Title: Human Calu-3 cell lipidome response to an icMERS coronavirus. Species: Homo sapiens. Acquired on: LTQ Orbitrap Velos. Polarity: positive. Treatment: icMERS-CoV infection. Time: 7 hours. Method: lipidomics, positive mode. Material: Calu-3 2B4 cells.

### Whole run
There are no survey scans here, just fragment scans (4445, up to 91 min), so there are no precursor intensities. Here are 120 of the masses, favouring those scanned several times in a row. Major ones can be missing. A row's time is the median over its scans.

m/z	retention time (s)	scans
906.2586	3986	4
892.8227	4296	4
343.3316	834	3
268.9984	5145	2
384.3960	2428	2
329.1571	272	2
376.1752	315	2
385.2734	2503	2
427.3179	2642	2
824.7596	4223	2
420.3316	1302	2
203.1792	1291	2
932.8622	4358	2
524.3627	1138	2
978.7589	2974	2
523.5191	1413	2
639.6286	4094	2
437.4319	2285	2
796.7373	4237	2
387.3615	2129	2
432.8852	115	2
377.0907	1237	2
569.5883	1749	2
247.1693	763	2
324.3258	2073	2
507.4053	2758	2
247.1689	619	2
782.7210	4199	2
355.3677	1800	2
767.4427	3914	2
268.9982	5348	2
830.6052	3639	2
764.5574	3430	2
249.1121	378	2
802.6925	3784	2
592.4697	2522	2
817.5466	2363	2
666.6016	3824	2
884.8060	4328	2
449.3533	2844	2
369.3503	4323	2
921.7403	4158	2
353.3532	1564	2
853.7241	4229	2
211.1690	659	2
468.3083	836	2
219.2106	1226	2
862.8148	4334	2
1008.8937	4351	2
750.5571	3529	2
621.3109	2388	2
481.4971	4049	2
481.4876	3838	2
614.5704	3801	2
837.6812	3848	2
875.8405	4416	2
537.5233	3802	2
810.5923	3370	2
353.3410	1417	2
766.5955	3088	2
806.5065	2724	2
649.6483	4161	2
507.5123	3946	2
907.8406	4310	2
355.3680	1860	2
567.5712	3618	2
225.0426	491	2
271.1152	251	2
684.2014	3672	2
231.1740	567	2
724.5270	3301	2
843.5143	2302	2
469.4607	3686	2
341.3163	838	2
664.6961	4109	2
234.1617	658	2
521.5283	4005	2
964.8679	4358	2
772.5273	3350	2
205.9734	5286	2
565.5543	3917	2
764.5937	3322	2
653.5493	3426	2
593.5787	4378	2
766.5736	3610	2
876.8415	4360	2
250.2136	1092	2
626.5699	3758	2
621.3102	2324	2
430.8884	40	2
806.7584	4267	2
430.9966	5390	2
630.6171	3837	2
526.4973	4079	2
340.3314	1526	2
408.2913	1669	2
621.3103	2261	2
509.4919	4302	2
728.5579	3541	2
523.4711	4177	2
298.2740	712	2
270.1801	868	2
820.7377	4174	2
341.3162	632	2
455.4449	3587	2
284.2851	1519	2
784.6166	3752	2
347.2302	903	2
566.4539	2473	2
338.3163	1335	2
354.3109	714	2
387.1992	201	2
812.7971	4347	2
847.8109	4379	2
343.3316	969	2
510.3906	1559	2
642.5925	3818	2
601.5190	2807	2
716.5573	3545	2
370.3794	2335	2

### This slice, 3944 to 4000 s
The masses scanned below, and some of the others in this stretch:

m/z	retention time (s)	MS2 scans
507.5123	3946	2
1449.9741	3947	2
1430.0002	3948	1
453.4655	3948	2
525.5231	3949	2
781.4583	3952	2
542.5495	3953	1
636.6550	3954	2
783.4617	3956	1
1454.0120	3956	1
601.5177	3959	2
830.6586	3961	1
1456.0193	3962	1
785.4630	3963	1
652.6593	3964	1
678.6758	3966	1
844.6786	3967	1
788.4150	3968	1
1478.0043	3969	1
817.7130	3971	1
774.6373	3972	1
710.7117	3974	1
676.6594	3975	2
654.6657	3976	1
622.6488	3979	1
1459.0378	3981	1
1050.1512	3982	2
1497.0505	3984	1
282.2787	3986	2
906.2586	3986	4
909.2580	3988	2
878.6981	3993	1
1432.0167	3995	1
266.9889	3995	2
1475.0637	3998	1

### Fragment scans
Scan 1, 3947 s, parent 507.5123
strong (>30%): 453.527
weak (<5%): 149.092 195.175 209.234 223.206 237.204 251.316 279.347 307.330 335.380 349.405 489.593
Tentative composition C34H67O2+. A better scan would help confirm this. Much of the strong signal is not assigned to this ion.

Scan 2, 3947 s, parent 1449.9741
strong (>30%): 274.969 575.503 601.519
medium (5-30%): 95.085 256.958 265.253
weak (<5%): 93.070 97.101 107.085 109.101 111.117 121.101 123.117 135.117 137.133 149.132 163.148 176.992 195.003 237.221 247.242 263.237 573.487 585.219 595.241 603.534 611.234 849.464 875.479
Tentative composition C79H144NaO17P2+. Confidence 0.64.
Annotated peaks:
274.969 C3H10NaO9P2+
265.253 C18H33O+
256.958 C3H8NaO8P2+
176.992 C3H7NaO5P+
95.085 C7H11+

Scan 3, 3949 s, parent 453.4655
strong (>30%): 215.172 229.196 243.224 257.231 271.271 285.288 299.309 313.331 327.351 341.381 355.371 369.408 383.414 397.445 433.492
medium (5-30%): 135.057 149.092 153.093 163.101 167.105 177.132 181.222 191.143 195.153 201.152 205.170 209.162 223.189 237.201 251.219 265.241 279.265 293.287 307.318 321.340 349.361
Tentative composition C30H61O2+. Much of the strong signal is not assigned to this ion.

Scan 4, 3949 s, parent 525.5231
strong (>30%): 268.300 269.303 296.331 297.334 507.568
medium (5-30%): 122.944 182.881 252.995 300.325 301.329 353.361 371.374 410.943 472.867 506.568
Tentative composition C34H69O3+. Another ion of the same compound would help confirm this.

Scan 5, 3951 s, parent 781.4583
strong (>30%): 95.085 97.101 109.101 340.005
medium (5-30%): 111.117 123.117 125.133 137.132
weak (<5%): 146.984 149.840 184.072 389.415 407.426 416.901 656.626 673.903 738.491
By mass alone: 137.132 C10H17+, 125.133 C9H17+, 123.117 C9H15+, 111.117 C8H15+, 109.101 C8H13+, 97.101 C7H13+, 95.085 C7H11+.

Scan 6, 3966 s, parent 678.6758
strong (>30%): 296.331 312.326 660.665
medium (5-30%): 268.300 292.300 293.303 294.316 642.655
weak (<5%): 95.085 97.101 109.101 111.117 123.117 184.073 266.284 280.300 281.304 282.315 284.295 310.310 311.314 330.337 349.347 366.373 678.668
A weak lead: Cer 44:1;O2, C44H87NO3, [M+H]+. Confidence 0.65.
Annotated peaks:
678.668 C44H88NO3+ (precursor)
660.665 C44H86NO2+ loss of H2O
642.655 C44H84NO+ loss of 2 H2O
330.337 C20H44NO2+
312.326 C20H42NO+
296.331 C20H42N+
294.316 C20H40N+
292.300 C20H38N+
268.300 C18H38N+

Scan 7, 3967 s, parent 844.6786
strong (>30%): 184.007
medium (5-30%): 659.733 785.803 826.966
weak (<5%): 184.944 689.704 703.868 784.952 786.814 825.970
Tentative composition C48H95NO8P+. Confidence 0.55.

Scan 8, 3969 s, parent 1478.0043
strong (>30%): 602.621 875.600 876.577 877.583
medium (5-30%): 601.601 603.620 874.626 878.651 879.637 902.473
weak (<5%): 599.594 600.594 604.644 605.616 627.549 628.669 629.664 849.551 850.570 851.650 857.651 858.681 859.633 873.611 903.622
Tentative composition C81H148NaO17P2+. A better scan would help confirm this. Much of the strong signal is not assigned to this ion.

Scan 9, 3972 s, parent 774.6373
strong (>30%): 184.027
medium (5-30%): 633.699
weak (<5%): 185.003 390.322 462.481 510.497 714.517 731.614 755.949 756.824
Tentative composition C44H89NO7P+. A better scan would help confirm this.

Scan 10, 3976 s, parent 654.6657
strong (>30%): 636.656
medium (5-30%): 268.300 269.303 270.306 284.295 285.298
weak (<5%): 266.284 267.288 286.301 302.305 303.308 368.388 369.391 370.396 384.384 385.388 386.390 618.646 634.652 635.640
Tentative composition C42H86NO3+. What was isolated is the M+2 isotope of that ion.

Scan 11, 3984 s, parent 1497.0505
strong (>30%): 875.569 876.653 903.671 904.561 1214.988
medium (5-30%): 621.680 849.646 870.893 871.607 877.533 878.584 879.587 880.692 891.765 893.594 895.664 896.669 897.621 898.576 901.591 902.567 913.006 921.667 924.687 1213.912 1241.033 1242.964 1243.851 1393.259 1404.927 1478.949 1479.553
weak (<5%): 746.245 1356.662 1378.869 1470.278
Tentative composition C83H152NO17P2+. Much of the strong signal is not assigned to this ion.

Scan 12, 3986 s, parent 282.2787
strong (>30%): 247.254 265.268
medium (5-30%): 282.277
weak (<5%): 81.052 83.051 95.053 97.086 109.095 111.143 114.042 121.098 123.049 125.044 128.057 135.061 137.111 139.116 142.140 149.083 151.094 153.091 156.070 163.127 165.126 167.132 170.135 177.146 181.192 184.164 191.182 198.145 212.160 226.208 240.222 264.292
Composition C18H36NO+; not identified further. A better scan would help confirm this. Much of the strong signal is not assigned to this ion.

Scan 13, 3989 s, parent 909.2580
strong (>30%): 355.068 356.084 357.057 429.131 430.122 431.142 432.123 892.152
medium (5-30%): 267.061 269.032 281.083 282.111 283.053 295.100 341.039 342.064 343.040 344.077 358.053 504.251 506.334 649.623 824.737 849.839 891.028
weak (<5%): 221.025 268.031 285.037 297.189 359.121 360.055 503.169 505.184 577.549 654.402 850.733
Reads as siloxane background ion. A better scan would help confirm this. Confidence 0.93.

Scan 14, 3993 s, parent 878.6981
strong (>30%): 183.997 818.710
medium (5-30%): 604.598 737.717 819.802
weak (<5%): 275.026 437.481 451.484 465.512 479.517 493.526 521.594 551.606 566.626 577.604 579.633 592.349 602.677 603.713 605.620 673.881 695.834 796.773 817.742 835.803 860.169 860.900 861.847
Tentative composition C52H97NO7P+. Much of the strong signal is not assigned to this ion.

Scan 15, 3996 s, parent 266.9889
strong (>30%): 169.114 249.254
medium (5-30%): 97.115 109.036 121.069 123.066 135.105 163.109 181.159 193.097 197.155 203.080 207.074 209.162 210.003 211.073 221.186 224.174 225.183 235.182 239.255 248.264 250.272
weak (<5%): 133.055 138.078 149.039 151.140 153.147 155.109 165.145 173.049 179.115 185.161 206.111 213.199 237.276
Reads as inorganic or metal-containing ion. A better scan would help confirm this. Confidence 0.78.

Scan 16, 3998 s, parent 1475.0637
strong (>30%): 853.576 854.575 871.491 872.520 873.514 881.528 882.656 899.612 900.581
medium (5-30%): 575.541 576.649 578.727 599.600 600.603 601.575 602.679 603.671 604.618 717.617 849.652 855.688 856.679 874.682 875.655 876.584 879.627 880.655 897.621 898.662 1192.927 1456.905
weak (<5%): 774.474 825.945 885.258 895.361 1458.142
Tentative composition C81H152NO17P2+. What was isolated is the M+2 isotope of that ion.

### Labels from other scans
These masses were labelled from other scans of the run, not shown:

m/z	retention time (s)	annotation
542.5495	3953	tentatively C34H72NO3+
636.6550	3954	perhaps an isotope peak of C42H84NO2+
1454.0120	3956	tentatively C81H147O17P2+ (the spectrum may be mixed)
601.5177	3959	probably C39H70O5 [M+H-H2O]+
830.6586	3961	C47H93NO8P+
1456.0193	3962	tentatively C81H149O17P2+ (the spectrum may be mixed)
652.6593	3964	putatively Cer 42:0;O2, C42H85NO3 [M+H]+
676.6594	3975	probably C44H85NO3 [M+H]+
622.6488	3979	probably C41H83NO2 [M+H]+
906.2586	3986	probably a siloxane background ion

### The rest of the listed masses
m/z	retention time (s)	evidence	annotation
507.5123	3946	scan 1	tentatively C34H67O2+ (the spectrum may be mixed)
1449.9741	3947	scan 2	tentatively C79H144NaO17P2+
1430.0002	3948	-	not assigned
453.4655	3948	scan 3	tentatively C30H61O2+ (the spectrum may be mixed)
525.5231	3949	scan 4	tentatively C34H69O3+
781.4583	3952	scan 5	not assigned
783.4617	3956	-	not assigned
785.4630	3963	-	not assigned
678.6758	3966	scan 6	tentatively Cer 44:1;O2, C44H87NO3 [M+H]+
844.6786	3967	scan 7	tentatively C48H95NO8P+
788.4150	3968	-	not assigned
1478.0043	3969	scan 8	tentatively C81H148NaO17P2+ (the spectrum may be mixed)
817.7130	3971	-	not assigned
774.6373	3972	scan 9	tentatively C44H89NO7P+
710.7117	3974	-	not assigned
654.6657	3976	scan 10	perhaps an isotope peak of C42H86NO3+
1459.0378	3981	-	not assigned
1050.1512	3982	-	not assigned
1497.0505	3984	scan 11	tentatively C83H152NO17P2+ (the spectrum may be mixed)
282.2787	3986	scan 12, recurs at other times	probably C18H36NO+ (the spectrum may be mixed) (perhaps background, or a peak's tail)
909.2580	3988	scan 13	probably a siloxane background ion
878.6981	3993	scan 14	tentatively C52H97NO7P+ (the spectrum may be mixed)
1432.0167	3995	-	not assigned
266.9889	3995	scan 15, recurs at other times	probably an inorganic or metal-containing ion (perhaps background, or a peak's tail)
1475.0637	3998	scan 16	perhaps an isotope peak of C81H152NO17P2+